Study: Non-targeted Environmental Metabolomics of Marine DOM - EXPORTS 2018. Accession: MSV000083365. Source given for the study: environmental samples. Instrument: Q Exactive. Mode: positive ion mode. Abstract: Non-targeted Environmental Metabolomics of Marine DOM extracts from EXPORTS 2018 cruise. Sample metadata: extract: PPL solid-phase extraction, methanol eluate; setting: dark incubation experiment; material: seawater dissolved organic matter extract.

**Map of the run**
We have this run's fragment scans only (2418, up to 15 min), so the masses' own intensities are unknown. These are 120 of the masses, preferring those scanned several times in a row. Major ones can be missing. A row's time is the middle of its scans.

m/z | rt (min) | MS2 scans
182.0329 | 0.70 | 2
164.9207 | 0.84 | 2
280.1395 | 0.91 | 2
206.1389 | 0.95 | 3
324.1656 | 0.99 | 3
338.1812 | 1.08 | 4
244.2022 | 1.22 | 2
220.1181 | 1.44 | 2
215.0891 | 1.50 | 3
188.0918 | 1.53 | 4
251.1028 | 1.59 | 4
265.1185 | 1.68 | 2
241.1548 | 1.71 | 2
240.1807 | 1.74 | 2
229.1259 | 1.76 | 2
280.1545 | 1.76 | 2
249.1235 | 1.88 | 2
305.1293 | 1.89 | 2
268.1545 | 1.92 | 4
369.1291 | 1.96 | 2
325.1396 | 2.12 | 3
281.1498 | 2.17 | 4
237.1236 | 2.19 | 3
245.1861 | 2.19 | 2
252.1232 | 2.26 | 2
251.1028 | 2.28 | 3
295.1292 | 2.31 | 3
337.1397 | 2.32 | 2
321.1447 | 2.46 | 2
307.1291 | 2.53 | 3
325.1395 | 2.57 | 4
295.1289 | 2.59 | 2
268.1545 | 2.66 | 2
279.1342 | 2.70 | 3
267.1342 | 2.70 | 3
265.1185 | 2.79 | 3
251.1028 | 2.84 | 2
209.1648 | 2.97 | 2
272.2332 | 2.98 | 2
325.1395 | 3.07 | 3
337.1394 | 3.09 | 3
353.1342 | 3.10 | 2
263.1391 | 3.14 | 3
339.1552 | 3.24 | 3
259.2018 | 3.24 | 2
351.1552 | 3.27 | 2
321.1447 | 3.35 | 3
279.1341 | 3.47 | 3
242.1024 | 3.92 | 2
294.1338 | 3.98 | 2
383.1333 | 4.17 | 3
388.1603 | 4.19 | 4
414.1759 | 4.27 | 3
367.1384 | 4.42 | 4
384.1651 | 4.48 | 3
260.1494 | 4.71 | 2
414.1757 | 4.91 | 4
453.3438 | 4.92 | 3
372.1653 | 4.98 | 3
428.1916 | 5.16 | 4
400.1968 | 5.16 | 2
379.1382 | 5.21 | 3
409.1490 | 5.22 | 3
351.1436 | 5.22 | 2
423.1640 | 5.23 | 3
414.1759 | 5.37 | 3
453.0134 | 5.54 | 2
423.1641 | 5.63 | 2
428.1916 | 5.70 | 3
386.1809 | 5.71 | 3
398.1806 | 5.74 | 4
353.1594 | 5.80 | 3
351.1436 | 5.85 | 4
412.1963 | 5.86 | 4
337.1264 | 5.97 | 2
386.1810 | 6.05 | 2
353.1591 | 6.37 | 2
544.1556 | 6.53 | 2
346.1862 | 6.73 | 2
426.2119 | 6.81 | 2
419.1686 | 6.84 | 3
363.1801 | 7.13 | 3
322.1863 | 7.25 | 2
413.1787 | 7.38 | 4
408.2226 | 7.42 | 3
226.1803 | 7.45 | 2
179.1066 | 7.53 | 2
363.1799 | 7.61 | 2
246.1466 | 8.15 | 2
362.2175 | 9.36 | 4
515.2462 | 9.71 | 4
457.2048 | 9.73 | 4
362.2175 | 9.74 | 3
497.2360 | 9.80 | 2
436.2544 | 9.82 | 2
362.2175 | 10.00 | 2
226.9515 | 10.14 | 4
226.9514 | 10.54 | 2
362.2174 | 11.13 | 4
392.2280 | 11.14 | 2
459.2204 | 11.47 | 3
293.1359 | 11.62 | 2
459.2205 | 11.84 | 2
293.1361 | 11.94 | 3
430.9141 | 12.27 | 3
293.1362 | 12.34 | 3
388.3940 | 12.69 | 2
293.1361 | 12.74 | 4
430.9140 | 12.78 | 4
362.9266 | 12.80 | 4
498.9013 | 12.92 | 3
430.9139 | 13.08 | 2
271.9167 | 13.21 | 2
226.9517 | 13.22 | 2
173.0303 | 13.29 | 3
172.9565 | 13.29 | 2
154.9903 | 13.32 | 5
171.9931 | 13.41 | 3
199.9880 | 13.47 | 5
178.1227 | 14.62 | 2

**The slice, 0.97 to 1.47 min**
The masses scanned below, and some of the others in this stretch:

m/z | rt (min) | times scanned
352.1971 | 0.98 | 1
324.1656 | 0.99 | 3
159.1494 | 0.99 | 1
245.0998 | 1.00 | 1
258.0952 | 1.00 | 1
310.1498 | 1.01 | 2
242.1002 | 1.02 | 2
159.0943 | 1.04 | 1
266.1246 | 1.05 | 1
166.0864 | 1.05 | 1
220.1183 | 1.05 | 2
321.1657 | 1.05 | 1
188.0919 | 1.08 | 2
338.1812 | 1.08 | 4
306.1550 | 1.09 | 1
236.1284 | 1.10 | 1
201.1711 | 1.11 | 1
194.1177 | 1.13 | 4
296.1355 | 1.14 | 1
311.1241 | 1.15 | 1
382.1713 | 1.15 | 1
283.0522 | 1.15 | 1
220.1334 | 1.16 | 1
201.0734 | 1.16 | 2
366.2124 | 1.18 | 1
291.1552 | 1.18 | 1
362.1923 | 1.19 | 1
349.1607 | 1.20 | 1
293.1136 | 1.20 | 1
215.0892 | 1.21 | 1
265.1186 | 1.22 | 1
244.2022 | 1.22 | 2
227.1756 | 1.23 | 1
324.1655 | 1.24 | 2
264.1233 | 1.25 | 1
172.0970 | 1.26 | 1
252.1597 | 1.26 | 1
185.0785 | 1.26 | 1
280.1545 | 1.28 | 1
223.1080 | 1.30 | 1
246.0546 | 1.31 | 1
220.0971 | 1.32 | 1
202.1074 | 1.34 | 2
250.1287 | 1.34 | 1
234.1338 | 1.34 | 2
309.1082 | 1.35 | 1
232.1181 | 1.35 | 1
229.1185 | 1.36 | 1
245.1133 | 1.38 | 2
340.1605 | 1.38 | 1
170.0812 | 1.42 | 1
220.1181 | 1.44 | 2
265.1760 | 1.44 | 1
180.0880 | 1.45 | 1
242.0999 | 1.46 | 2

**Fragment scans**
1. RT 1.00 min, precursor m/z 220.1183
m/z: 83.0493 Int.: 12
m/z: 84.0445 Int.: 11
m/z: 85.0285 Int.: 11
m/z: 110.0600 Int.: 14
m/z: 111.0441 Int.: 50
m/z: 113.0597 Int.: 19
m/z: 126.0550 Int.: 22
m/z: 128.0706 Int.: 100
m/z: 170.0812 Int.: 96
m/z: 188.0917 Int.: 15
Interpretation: C9H18NO5+; most likely C9H17NO5 as [M+H]+. No structure assigned. Likely class: Organooxygen compounds.
Fragment ions:
- m/z 83.0493 C5H7O+
- m/z 84.0445 C4H6NO+
- m/z 85.0285 C4H5O2+
- m/z 110.0600 C6H8NO+
- m/z 111.0441 C6H7O2+
- m/z 113.0597 C6H9O2+
- m/z 126.0550 C6H8NO2+
- m/z 128.0706 C6H10NO2+ (loss of C3H8O3)
- m/z 170.0812 C8H12NO3+
- m/z 188.0917 C8H14NO4+ (loss of CH4O)

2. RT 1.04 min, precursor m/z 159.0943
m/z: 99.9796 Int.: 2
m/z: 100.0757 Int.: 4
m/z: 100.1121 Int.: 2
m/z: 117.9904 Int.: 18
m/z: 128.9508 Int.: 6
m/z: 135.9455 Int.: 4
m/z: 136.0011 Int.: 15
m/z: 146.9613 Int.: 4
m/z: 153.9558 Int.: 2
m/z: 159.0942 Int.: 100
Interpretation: Small ions: 100.1121 C6H14N+.

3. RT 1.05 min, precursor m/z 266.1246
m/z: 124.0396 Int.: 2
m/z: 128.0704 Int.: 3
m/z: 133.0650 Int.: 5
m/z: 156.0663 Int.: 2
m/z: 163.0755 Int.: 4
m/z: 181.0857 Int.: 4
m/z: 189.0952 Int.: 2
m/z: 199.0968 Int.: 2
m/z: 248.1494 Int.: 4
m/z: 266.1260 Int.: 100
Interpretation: Best ion formula, uncertain: C11H16N5O3+. The call may need more than this one scan.
Fragment ions:
- m/z 124.0396 C6H6NO2+
- m/z 128.0704 C6H10NO2+
- m/z 156.0663 C7H10NO3+
- m/z 266.1260 C11H16N5O3+ (precursor)

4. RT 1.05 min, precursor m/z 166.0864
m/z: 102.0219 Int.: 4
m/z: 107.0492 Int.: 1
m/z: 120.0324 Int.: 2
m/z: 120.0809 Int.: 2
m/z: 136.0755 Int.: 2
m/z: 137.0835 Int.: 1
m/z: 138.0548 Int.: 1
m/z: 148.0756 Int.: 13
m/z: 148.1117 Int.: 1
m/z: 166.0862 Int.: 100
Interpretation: Ion formula C9H12NO2+; adduct and structure open.
Fragment ions:
- m/z 107.0492 C7H7O+ (loss of C2H5NO)
- m/z 120.0809 C8H10N+ (loss of CH2O2)
- m/z 136.0755 C8H10NO+ (loss of CH2O)
- m/z 138.0548 C7H8NO2+ (loss of C2H4)
- m/z 148.0756 C9H10NO+ (loss of H2O)
- m/z 166.0862 C9H12NO2+ (precursor)

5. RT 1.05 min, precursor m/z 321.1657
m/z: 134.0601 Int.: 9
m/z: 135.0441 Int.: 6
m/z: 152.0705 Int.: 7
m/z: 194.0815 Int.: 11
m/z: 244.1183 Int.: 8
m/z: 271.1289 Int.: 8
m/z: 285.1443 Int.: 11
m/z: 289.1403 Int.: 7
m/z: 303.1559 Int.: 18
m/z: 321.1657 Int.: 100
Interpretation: Best ion formula, uncertain: C13H25N2O7+.
Fragment ions:
- m/z 134.0601 C8H8NO+
- m/z 135.0441 C8H7O2+
- m/z 152.0705 C8H10NO2+
- m/z 194.0815 C10H12NO3+
- m/z 244.1183 C11H18NO5+ (loss of C2H7NO2)
- m/z 271.1289 C12H19N2O5+
- m/z 285.1443 C13H21N2O5+ (loss of 2 H2O)
- m/z 289.1403 C12H21N2O6+ (loss of CH4O)
- m/z 303.1559 C13H23N2O6+ (loss of H2O)
- m/z 321.1657 C13H25N2O7+ (precursor)
Chance of each structure:
- CC(=O)C(CCC(=O)NC(CO)CO)NC(=O)C(CO)CO as [M+H]+, p=0.09
- COC1OC(C)C(NC(C)=O)C(OC(C)=O)C1OC(C)=O as [M+NH4]+, p=0.07
- COC1OC(C)C(OC(C)=O)C(NC(C)=O)C1OC(C)=O as [M+NH4]+, p=0.06
- COC1OC(C(C)OC(C)=O)C(OC(C)=O)C1NC(C)=O as [M+NH4]+, p=0.05
- COC1OC(C)C(OC(C)=O)C(OC(C)=O)C1NC(C)=O as [M+NH4]+, p=0.04
- other, p=0.69

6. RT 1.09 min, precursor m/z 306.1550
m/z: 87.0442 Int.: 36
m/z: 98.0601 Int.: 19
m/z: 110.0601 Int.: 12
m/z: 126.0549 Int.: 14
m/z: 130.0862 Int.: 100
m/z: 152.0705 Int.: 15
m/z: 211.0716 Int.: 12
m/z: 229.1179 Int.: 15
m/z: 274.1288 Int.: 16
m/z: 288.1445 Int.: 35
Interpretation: Ion formula C13H24NO7+; adduct and structure open.
Fragment ions:
- m/z 87.0442 C4H7O2+
- m/z 98.0601 C5H8NO+
- m/z 110.0601 C6H8NO+
- m/z 126.0549 C6H8NO2+
- m/z 130.0862 C6H12NO2+
- m/z 152.0705 C8H10NO2+
- m/z 274.1288 C12H20NO6+ (loss of CH4O)
- m/z 288.1445 C13H22NO6+ (loss of H2O)

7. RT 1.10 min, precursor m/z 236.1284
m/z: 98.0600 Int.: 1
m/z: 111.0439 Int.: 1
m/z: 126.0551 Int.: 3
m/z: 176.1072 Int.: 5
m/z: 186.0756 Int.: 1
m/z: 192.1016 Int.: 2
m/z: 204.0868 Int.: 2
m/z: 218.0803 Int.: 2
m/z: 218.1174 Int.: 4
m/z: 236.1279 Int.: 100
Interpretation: Ion formula C13H18NO3+; adduct and structure open.
Fragment ions:
- m/z 98.0600 C5H8NO+
- m/z 111.0439 C6H7O2+
- m/z 126.0551 C6H8NO2+
- m/z 176.1072 C11H14NO+ (loss of C2H4O2)
- m/z 192.1016 C11H14NO2+ (loss of C2H4O)
- m/z 218.1174 C13H16NO2+ (loss of H2O)
- m/z 236.1279 C13H18NO3+ (precursor)

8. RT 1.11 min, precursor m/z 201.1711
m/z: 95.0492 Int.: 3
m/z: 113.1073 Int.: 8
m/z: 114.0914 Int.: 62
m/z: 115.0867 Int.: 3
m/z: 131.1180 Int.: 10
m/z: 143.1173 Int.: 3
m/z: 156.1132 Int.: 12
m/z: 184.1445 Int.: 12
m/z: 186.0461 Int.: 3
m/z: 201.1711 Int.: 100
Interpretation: C9H21N4O+; most likely C9H20N4O as [M+H]+. No structure assigned.
Fragment ions:
- m/z 95.0492 C6H7O+
- m/z 113.1073 C6H13N2+ (loss of C3H8N2O)
- m/z 114.0914 C6H12NO+ (loss of C3H9N3)
- m/z 115.0867 C5H11N2O+ (loss of C4H10N2)
- m/z 131.1180 C6H15N2O+ (loss of C3H6N2)
- m/z 143.1173 C7H15N2O+ (loss of C2H6N2)
- m/z 156.1132 C7H14N3O+ (loss of C2H7N)
- m/z 184.1445 C9H18N3O+ (loss of NH3)
- m/z 201.1711 C9H21N4O+ (precursor)

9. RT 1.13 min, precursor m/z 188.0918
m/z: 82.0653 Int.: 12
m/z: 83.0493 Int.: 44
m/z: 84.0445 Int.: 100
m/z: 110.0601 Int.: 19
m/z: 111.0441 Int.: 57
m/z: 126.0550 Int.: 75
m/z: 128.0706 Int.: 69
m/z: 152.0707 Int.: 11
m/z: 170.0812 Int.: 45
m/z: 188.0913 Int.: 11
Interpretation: Ion formula C8H14NO4+; adduct and structure open.
Fragment ions:
- m/z 82.0653 C5H8N+
- m/z 83.0493 C5H7O+
- m/z 84.0445 C4H6NO+
- m/z 110.0601 C6H8NO+ (loss of C2H6O3)
- m/z 111.0441 C6H7O2+ (loss of C2H7NO2)
- m/z 126.0550 C6H8NO2+ (loss of C2H6O2)
- m/z 128.0706 C6H10NO2+ (loss of C2H4O2)
- m/z 152.0707 C8H10NO2+ (loss of 2 H2O)
- m/z 170.0812 C8H12NO3+ (loss of H2O)
- m/z 188.0913 C8H14NO4+ (precursor)

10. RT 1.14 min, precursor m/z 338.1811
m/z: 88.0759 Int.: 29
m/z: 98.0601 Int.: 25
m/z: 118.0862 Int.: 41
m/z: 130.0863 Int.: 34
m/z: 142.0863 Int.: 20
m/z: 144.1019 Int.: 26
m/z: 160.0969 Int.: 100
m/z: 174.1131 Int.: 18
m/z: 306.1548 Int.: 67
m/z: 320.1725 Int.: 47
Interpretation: C14H28NO8+; most likely C14H27NO8 as [M+H]+. No structure assigned.
Fragment ions:
- m/z 88.0759 C4H10NO+
- m/z 98.0601 C5H8NO+
- m/z 118.0862 C5H12NO2+
- m/z 130.0863 C6H12NO2+
- m/z 142.0863 C7H12NO2+
- m/z 144.1019 C7H14NO2+
- m/z 160.0969 C7H14NO3+
- m/z 174.1131 C8H16NO3+
- m/z 306.1548 C13H24NO7+ (loss of CH4O)

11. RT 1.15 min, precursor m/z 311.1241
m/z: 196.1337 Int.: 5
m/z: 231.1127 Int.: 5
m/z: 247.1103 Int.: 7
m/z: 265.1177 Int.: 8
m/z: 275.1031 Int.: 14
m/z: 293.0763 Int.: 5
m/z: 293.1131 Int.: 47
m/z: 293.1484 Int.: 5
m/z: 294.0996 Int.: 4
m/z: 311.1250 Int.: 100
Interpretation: C14H19N2O6+; most likely C14H18N2O6 as [M+H]+. No structure assigned.
Fragment ions:
- m/z 196.1337 C11H18NO2+
- m/z 231.1127 C13H15N2O2+ (loss of CH4O4)
- m/z 265.1177 C13H17N2O4+ (loss of CH2O2)
- m/z 275.1031 C14H15N2O4+ (loss of 2 H2O)
- m/z 293.1131 C14H17N2O5+ (loss of H2O)
- m/z 311.1250 C14H19N2O6+ (precursor)

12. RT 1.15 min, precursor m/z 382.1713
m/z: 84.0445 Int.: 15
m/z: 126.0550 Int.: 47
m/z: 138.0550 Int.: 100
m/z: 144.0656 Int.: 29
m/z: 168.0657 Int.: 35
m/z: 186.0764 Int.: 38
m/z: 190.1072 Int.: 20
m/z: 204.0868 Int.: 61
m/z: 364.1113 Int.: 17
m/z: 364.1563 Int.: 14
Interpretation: Tentatively alpha-Fucp-(1->3)-GlcpNAcOMe, COC1OC(CO)C(O)C(OC2OC(C)C(O)C(O)C2O)C1NC(C)=O or a related isomer (C15H27NO10, [M+H]+).
Fragment ions:
- m/z 84.0445 C4H6NO+
- m/z 126.0550 C6H8NO2+
- m/z 138.0550 C7H8NO2+
- m/z 144.0656 C6H10NO3+
- m/z 168.0657 C8H10NO3+
- m/z 186.0764 C8H12NO4+
- m/z 190.1072 C8H16NO4+
- m/z 204.0868 C8H14NO5+

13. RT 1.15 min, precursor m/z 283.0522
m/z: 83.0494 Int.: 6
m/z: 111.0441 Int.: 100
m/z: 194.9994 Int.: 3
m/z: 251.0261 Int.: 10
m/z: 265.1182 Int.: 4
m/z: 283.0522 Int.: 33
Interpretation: Tentative formulas, best first: C17H12ClO2+, score 0.87. If C17H12ClO2+: fragment formulas: 251.0261 C16H8ClO+, 111.0441 C6H7O2+, 83.0494 C5H7O+.

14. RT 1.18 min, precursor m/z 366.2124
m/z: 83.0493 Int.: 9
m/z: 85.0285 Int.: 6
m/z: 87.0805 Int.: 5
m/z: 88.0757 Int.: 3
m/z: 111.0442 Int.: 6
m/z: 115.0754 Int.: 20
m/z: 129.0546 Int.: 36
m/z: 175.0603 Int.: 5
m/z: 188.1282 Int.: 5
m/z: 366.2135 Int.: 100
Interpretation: Best ion formula, uncertain: C16H32NO8+.
Fragment ions:
- m/z 83.0493 C5H7O+
- m/z 85.0285 C4H5O2+
- m/z 87.0805 C5H11O+
- m/z 88.0757 C4H10NO+
- m/z 111.0442 C6H7O2+
- m/z 115.0754 C6H11O2+
- m/z 129.0546 C6H9O3+
- m/z 175.0603 C7H11O5+
- m/z 188.1282 C9H18NO3+
- m/z 366.2135 C16H32NO8+ (precursor)

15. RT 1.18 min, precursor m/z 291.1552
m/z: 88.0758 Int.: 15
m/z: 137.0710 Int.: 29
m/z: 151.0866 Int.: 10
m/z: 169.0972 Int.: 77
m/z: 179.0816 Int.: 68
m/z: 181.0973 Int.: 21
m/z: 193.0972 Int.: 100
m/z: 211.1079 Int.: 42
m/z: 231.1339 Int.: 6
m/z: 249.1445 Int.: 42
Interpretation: C12H23N2O6+; most likely C12H22N2O6 as [M+H]+. No structure assigned.
Fragment ions:
- m/z 88.0758 C4H10NO+
- m/z 137.0710 C7H9N2O+
- m/z 151.0866 C8H11N2O+
- m/z 169.0972 C8H13N2O2+
- m/z 179.0816 C9H11N2O2+
- m/z 181.0973 C9H13N2O2+
- m/z 193.0972 C10H13N2O2+
- m/z 211.1079 C10H15N2O3+
- m/z 231.1339 C10H19N2O4+ (loss of C2H4O2)
- m/z 249.1445 C10H21N2O5+ (loss of C2H2O)

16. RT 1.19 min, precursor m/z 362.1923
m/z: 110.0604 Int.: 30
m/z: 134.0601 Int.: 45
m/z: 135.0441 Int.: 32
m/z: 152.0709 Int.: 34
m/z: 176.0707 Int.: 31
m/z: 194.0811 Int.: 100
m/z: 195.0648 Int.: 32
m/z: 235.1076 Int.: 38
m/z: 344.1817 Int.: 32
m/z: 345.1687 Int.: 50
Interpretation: Losses from the precursor: H2O to 344.1817. Small ions: 152.0709 C8H10NO2+, 110.0604 C6H8NO+.

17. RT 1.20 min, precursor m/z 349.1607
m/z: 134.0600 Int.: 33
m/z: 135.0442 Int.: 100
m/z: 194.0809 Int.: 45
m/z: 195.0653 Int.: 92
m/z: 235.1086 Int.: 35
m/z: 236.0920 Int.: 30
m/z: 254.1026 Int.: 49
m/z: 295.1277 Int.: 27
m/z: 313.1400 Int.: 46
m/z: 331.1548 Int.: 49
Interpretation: C14H25N2O8+; most likely C14H24N2O8 as [M+H]+. No structure assigned.
Fragment ions:
- m/z 134.0600 C8H8NO+
- m/z 135.0442 C8H7O2+
- m/z 235.1086 C12H15N2O3+
- m/z 236.0920 C12H14NO4+
- m/z 254.1026 C12H16NO5+
- m/z 313.1400 C14H21N2O6+ (loss of 2 H2O)

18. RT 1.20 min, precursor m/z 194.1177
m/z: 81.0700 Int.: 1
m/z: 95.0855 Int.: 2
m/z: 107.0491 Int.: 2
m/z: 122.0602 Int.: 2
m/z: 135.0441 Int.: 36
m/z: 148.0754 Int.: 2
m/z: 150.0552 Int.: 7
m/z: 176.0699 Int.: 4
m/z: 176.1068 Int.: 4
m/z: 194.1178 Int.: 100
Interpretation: C11H16NO2+; most likely C11H15NO2 as [M+H]+. No structure assigned.
Fragment ions:
- m/z 81.0700 C6H9+
- m/z 95.0855 C7H11+ (loss of C4H5NO2)
- m/z 107.0491 C7H7O+ (loss of C4H9NO)
- m/z 122.0602 C7H8NO+ (loss of C4H8O)
- m/z 135.0441 C8H7O2+ (loss of C3H9N)
- m/z 148.0754 C9H10NO+ (loss of C2H6O)
- m/z 150.0552 C8H8NO2+ (loss of C3H8)
- m/z 176.1068 C11H14NO+ (loss of H2O)
- m/z 194.1178 C11H16NO2+ (precursor)
Chance of each structure for C11H15NO2 [M+H]+:
- 2-phenyl-2-(propylamino)acetic acid, CCCNC(C(=O)O)c1ccccc1, p=0.13
- 2-phenyl-2-(trimethylazaniumyl)acetate, C[N+](C)(C)C(C(=O)[O-])c1ccccc1, p=0.07
- other, p=0.80

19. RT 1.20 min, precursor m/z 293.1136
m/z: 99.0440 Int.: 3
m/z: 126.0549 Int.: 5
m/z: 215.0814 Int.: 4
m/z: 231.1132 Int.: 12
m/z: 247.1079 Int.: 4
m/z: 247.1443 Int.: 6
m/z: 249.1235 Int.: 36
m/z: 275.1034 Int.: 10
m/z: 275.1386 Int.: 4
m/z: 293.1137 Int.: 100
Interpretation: Appears at about the same time as scan 11, and the two masses fit one molecule, C14H18N2O6, as [M+H]+ there and [M+H-H2O]+ here. That would make the ion C14H17N2O5+.
Fragment ions:
- m/z 99.0440 C5H7O2+
- m/z 126.0549 C6H8NO2+
- m/z 215.0814 C12H11N2O2+ (loss of C2H6O3)
- m/z 231.1132 C13H15N2O2+ (loss of CH2O3)
- m/z 247.1079 C13H15N2O3+ (loss of CH2O2)
- m/z 249.1235 C13H17N2O3+ (loss of CO2)
- m/z 275.1034 C14H15N2O4+ (loss of H2O)
- m/z 293.1137 C14H17N2O5+ (precursor)

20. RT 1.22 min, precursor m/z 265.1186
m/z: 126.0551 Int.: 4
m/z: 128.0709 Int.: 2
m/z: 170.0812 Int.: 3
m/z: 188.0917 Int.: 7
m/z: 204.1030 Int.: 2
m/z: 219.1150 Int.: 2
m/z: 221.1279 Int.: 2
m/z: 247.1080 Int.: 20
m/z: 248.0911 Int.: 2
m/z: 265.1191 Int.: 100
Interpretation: Ion formula C13H17N2O4+; adduct and structure open.
Fragment ions:
- m/z 126.0551 C6H8NO2+
- m/z 128.0709 C6H10NO2+
- m/z 170.0812 C8H12NO3+ (loss of C5H5NO)
- m/z 188.0917 C8H14NO4+ (loss of C5H3N)
- m/z 221.1279 C12H17N2O2+ (loss of CO2)
- m/z 247.1080 C13H15N2O3+ (loss of H2O)
- m/z 248.0911 C13H14NO4+ (loss of NH3)
- m/z 265.1191 C13H17N2O4+ (precursor)

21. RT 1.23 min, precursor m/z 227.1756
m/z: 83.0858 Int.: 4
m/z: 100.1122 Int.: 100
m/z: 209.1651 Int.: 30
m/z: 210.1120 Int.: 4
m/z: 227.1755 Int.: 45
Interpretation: Ion formula C12H23N2O2+; adduct and structure open.
Fragment ions:
- m/z 100.1122 C6H14N+
- m/z 209.1651 C12H21N2O+ (loss of H2O)
- m/z 227.1755 C12H23N2O2+ (precursor)

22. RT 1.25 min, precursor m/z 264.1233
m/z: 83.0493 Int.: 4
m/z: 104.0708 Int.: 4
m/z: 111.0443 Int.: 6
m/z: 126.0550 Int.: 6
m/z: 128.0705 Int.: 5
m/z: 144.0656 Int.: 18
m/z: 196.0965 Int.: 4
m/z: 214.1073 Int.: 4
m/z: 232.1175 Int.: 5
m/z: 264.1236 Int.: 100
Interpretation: Ion formula C14H18NO4+; adduct and structure open.
Fragment ions:
- m/z 83.0493 C5H7O+
- m/z 104.0708 C4H10NO2+
- m/z 111.0443 C6H7O2+
- m/z 126.0550 C6H8NO2+
- m/z 128.0705 C6H10NO2+
- m/z 144.0656 C6H10NO3+
- m/z 196.0965 C10H14NO3+ (loss of C4H4O)
- m/z 214.1073 C10H16NO4+ (loss of C4H2)
- m/z 264.1236 C14H18NO4+ (precursor)

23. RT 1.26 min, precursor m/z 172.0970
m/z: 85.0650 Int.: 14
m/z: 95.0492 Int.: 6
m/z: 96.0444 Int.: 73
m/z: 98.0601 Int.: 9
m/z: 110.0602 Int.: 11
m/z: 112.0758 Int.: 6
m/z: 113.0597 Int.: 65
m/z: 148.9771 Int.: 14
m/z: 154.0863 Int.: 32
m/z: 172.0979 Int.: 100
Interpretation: Ion formula C8H14NO3+; adduct and structure open.
Fragment ions:
- m/z 85.0650 C5H9O+ (loss of C3H5NO2)
- m/z 95.0492 C6H7O+ (loss of C2H7NO2)
- m/z 96.0444 C5H6NO+ (loss of C3H8O2)
- m/z 98.0601 C5H8NO+ (loss of C3H6O2)
- m/z 110.0602 C6H8NO+ (loss of C2H6O2)
- m/z 112.0758 C6H10NO+ (loss of C2H4O2)
- m/z 113.0597 C6H9O2+ (loss of C2H5NO)
- m/z 154.0863 C8H12NO2+ (loss of H2O)
- m/z 172.0979 C8H14NO3+ (precursor)

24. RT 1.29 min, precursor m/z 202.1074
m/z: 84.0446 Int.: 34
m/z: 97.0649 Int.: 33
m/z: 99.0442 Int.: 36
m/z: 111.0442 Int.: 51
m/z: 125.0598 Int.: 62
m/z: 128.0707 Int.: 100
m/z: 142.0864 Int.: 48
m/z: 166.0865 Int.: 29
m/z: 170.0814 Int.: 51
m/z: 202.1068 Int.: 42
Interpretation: Ion formula C9H16NO4+; adduct and structure open. May be an in-source fragment.
Fragment ions:
- m/z 84.0446 C4H6NO+
- m/z 97.0649 C6H9O+
- m/z 99.0442 C5H7O2+
- m/z 111.0442 C6H7O2+ (loss of C3H9NO2)
- m/z 125.0598 C7H9O2+ (loss of C2H7NO2)
- m/z 128.0707 C6H10NO2+ (loss of C3H6O2)
- m/z 142.0864 C7H12NO2+ (loss of C2H4O2)
- m/z 166.0865 C9H12NO2+ (loss of 2 H2O)
- m/z 170.0814 C8H12NO3+ (loss of CH4O)
- m/z 202.1068 C9H16NO4+ (precursor)

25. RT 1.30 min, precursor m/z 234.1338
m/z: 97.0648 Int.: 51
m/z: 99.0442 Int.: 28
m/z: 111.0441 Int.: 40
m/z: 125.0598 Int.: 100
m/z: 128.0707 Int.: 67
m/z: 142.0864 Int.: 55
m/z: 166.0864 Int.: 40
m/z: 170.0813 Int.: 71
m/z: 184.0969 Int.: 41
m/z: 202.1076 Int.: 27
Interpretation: Tentatively N-(4-hydroxy-2,5-dimethoxy-6-methyloxan-3-yl)acetamide, COC1OC(C)C(OC)C(O)C1NC(C)=O or a related isomer (C10H19NO5, [M+H]+). Likely class: Organooxygen compounds.
Fragment ions:
- m/z 97.0648 C6H9O+
- m/z 99.0442 C5H7O2+
- m/z 111.0441 C6H7O2+
- m/z 125.0598 C7H9O2+
- m/z 128.0707 C6H10NO2+
- m/z 142.0864 C7H12NO2+ (loss of C3H8O3)
- m/z 166.0864 C9H12NO2+
- m/z 170.0813 C8H12NO3+
- m/z 184.0969 C9H14NO3+
- m/z 202.1076 C9H16NO4+ (loss of CH4O)

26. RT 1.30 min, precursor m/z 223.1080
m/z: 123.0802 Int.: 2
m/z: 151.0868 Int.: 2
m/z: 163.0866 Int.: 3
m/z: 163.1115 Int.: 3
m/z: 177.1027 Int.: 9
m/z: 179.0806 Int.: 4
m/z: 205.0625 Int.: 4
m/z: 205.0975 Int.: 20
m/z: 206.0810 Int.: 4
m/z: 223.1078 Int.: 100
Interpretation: Ion formula C11H15N2O3+; adduct and structure open.
Fragment ions:
- m/z 151.0868 C8H11N2O+ (loss of C3H4O2)
- m/z 163.0866 C9H11N2O+ (loss of C2H4O2)
- m/z 177.1027 C10H13N2O+ (loss of CH2O2)
- m/z 205.0975 C11H13N2O2+ (loss of H2O)
- m/z 206.0810 C11H12NO3+ (loss of NH3)
- m/z 223.1078 C11H15N2O3+ (precursor)

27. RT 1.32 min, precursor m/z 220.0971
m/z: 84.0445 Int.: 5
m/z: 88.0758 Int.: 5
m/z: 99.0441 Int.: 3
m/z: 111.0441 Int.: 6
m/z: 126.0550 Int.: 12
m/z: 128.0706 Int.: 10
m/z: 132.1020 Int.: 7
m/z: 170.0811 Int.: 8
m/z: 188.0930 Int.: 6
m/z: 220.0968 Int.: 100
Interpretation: Best ion formula, uncertain: C12H14NO3+.
Fragment ions:
- m/z 84.0445 C4H6NO+
- m/z 88.0758 C4H10NO+
- m/z 99.0441 C5H7O2+
- m/z 111.0441 C6H7O2+
- m/z 126.0550 C6H8NO2+ (loss of C6H6O)
- m/z 128.0706 C6H10NO2+ (loss of C6H4O)
- m/z 170.0811 C8H12NO3+ (loss of C4H2)
- m/z 220.0968 C12H14NO3+ (precursor)

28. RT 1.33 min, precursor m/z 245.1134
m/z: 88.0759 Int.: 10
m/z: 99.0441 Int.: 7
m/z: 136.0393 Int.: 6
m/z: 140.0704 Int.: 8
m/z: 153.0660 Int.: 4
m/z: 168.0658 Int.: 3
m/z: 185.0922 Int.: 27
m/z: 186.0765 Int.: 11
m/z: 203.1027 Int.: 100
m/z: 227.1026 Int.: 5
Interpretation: Ion formula C10H17N2O5+; adduct and structure open. Likely class: Carboxylic acids and derivatives.
Fragment ions:
- m/z 88.0759 C4H10NO+
- m/z 99.0441 C5H7O2+
- m/z 136.0393 C7H6NO2+
- m/z 140.0704 C7H10NO2+
- m/z 185.0922 C8H13N2O3+ (loss of C2H4O2)
- m/z 186.0765 C8H12NO4+ (loss of C2H5NO)
- m/z 203.1027 C8H15N2O4+ (loss of C2H2O)
- m/z 227.1026 C10H15N2O4+ (loss of H2O)

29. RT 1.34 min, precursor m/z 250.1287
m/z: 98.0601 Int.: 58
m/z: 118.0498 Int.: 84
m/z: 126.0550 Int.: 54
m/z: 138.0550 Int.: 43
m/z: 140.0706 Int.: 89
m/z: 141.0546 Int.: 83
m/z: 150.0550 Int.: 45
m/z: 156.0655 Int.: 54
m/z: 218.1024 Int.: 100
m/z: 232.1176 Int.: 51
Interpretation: C10H20NO6+; most likely C10H19NO6 as [M+H]+. No structure assigned.
Fragment ions:
- m/z 98.0601 C5H8NO+
- m/z 118.0498 C4H8NO3+
- m/z 126.0550 C6H8NO2+
- m/z 138.0550 C7H8NO2+
- m/z 140.0706 C7H10NO2+
- m/z 141.0546 C7H9O3+
- m/z 150.0550 C8H8NO2+
- m/z 156.0655 C7H10NO3+
- m/z 218.1024 C9H16NO5+ (loss of CH4O)
- m/z 232.1176 C10H18NO5+ (loss of H2O)

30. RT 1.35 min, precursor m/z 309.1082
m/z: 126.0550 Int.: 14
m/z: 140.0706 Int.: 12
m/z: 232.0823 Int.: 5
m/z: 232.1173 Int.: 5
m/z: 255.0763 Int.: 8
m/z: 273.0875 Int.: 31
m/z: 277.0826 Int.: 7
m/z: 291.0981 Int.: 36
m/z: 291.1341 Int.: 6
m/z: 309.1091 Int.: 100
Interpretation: Ion formula C14H17N2O6+; adduct and structure open.
Fragment ions:
- m/z 126.0550 C6H8NO2+
- m/z 140.0706 C7H10NO2+
- m/z 232.0823 C9H14NO6+ (loss of C5H3N)
- m/z 255.0763 C14H11N2O3+ (loss of 3 H2O)
- m/z 273.0875 C14H13N2O4+ (loss of 2 H2O)
- m/z 277.0826 C13H13N2O5+ (loss of CH4O)
- m/z 291.0981 C14H15N2O5+ (loss of H2O)
- m/z 309.1091 C14H17N2O6+ (precursor)
Chance of each structure for C14H16N2O6 [M+H]+:
- Indicaxanthin, O=C([O-])C1=CC(=CC=[N+]2CCCC2C(=O)O)CC(C(=O)O)N1, p=0.10
- other, p=0.90

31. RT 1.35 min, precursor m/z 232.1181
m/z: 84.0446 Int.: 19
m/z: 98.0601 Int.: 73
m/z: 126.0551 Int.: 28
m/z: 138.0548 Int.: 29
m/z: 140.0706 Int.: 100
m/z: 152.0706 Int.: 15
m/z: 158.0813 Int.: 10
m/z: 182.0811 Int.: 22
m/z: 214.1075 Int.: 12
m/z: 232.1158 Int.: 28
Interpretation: Comes out with scan 29, and together they fit one molecule, C10H19NO6, as [M+H]+ there and [M+H-H2O]+ here. The ion is then C10H18NO5+.
Fragment ions:
- m/z 84.0446 C4H6NO+
- m/z 98.0601 C5H8NO+
- m/z 126.0551 C6H8NO2+
- m/z 138.0548 C7H8NO2+
- m/z 140.0706 C7H10NO2+ (loss of C3H8O3)
- m/z 152.0706 C8H10NO2+
- m/z 158.0813 C7H12NO3+ (loss of C3H6O2)
- m/z 182.0811 C9H12NO3+
- m/z 214.1075 C10H16NO4+ (loss of H2O)
- m/z 232.1158 C10H18NO5+ (precursor)

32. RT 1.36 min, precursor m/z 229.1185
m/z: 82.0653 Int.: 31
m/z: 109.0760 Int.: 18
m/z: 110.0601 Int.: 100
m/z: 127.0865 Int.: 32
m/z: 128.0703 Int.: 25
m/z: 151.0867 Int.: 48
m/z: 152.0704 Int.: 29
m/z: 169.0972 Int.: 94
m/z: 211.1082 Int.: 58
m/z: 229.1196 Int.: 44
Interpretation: Ion formula C10H17N2O4+; adduct and structure open.
Fragment ions:
- m/z 82.0653 C5H8N+
- m/z 109.0760 C6H9N2+
- m/z 110.0601 C6H8NO+
- m/z 127.0865 C6H11N2O+
- m/z 128.0703 C6H10NO2+
- m/z 151.0867 C8H11N2O+ (loss of C2H6O3)
- m/z 152.0704 C8H10NO2+ (loss of C2H7NO2)
- m/z 169.0972 C8H13N2O2+ (loss of C2H4O2)
- m/z 211.1082 C10H15N2O3+ (loss of H2O)
- m/z 229.1196 C10H17N2O4+ (precursor)
Chance of each structure for C10H18N2O5 [M+H-H2O]+:
- CC(=O)NC1C(O)OC(C)C(O)C1NC(C)=O, p=0.05
- 2,4-diacetamido-2,4,6-trideoxy-altrose, CC(=O)NC1C(C)OC(O)C(NC(C)=O)C1O, p=0.05
- other, p=0.90

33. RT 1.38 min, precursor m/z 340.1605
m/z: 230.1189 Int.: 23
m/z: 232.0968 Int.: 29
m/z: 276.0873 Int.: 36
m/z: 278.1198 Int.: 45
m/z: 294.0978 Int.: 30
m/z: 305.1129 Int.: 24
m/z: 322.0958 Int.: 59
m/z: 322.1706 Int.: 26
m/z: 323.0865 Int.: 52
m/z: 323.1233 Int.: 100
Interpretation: No confident match or formula.

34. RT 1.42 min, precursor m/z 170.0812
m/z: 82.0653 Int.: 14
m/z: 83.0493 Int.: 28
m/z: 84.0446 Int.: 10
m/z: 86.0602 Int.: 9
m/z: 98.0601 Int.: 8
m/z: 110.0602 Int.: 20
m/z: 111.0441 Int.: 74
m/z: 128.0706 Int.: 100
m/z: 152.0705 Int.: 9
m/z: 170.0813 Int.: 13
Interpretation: Ion formula C8H12NO3+; adduct and structure open. May be an in-source fragment.
Fragment ions:
- m/z 82.0653 C5H8N+ (loss of C3H4O3)
- m/z 83.0493 C5H7O+ (loss of C3H5NO2)
- m/z 84.0446 C4H6NO+ (loss of C4H6O2)
- m/z 86.0602 C4H8NO+ (loss of C4H4O2)
- m/z 98.0601 C5H8NO+ (loss of C3H4O2)
- m/z 110.0602 C6H8NO+ (loss of C2H4O2)
- m/z 111.0441 C6H7O2+ (loss of C2H5NO)
- m/z 128.0706 C6H10NO2+ (loss of C2H2O)
- m/z 152.0705 C8H10NO2+ (loss of H2O)
- m/z 170.0813 C8H12NO3+ (precursor)

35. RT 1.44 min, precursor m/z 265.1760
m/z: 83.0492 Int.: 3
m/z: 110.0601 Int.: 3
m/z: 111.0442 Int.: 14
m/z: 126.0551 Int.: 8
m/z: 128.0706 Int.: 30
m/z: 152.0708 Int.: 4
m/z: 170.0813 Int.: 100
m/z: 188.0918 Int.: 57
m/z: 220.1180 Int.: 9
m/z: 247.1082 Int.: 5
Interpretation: C11H25N2O5+; most likely C11H21NO5 as [M+NH4]+. No structure assigned.
Fragment ions:
- m/z 111.0442 C6H7O2+
- m/z 126.0551 C6H8NO2+
- m/z 128.0706 C6H10NO2+
- m/z 170.0813 C8H12NO3+
- m/z 188.0918 C8H14NO4+
- m/z 220.1180 C9H18NO5+ (loss of C2H7N)

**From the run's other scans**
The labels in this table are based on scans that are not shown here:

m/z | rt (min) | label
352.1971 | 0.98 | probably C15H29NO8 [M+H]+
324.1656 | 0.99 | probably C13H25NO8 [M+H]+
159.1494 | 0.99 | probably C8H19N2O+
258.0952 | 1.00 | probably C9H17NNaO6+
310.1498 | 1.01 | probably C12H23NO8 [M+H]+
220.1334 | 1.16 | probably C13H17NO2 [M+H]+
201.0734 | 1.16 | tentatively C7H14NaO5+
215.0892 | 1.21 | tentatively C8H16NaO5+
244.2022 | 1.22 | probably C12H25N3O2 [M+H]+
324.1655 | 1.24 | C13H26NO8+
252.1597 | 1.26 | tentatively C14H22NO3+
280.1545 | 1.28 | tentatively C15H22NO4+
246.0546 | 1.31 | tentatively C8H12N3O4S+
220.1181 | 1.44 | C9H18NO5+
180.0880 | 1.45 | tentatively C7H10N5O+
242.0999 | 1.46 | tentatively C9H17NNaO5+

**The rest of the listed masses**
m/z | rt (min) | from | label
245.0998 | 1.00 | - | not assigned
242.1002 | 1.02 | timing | probably [M+Na]+ of the molecule that gives 220.1183 (C9H17NO5)
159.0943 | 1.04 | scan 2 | not assigned
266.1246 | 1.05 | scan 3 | tentatively C11H16N5O3+
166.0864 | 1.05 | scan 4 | C9H12NO2+
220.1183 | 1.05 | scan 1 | probably C9H17NO5 [M+H]+
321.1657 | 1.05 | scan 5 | tentatively C13H25N2O7+
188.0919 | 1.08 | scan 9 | C8H14NO4+
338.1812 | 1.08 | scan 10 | probably C14H27NO8 [M+H]+
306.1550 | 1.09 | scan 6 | C13H24NO7+
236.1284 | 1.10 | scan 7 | C13H18NO3+
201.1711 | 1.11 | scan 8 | probably C9H20N4O [M+H]+
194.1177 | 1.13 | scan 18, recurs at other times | probably C11H15NO2 [M+H]+ (perhaps background, or a peak's tail)
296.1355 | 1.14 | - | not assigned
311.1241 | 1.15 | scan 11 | probably C14H18N2O6 [M+H]+
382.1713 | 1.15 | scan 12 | tentatively alpha-Fucp-(1->3)-GlcpNAcOMe or an isomer, C15H27NO10 [M+H]+
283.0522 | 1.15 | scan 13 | not assigned
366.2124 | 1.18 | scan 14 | tentatively C16H32NO8+
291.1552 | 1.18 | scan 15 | probably C12H22N2O6 [M+H]+
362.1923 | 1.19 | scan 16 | not assigned
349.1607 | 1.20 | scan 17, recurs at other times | probably C14H24N2O8 [M+H]+ (perhaps background, or a peak's tail)
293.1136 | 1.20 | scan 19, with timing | probably [M+H-H2O]+ of the molecule that gives 311.1241 (C14H18N2O6)
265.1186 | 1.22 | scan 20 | C13H17N2O4+
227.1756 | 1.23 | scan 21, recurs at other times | C12H23N2O2+ (perhaps background, or a peak's tail)
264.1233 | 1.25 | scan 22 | C14H18NO4+
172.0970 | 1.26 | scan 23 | C8H14NO3+
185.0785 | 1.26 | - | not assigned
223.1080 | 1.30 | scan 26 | C11H15N2O3+
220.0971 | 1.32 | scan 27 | tentatively C12H14NO3+
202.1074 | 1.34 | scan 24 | C9H16NO4+
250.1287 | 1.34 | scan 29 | probably C10H19NO6 [M+H]+
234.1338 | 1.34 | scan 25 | tentatively N-(4-hydroxy-2,5-dimethoxy-6-methyloxan-3-yl)acetamide or an isomer, C10H19NO5 [M+H]+
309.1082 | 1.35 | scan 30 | C14H17N2O6+
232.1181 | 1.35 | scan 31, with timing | probably [M+H-H2O]+ of the molecule that gives 250.1287 (C10H19NO6)
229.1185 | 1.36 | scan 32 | C10H17N2O4+
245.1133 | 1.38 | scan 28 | C10H17N2O5+
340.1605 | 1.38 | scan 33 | not assigned
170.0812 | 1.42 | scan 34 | C8H12NO3+
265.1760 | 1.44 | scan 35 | probably C11H21NO5 [M+NH4]+

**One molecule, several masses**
- At 1.05 min, 2 masses probably come from one molecule, C9H17NO5: 220.1183 [M+H]+ and 242.1002 [M+Na]+.
- At 1.15 min, 2 masses probably come from one molecule, C14H18N2O6: 311.1241 [M+H]+ and 293.1136 [M+H-H2O]+.
- At 1.34 min, 2 masses probably come from one molecule, C10H19NO6: 250.1287 [M+H]+ and 232.1181 [M+H-H2O]+.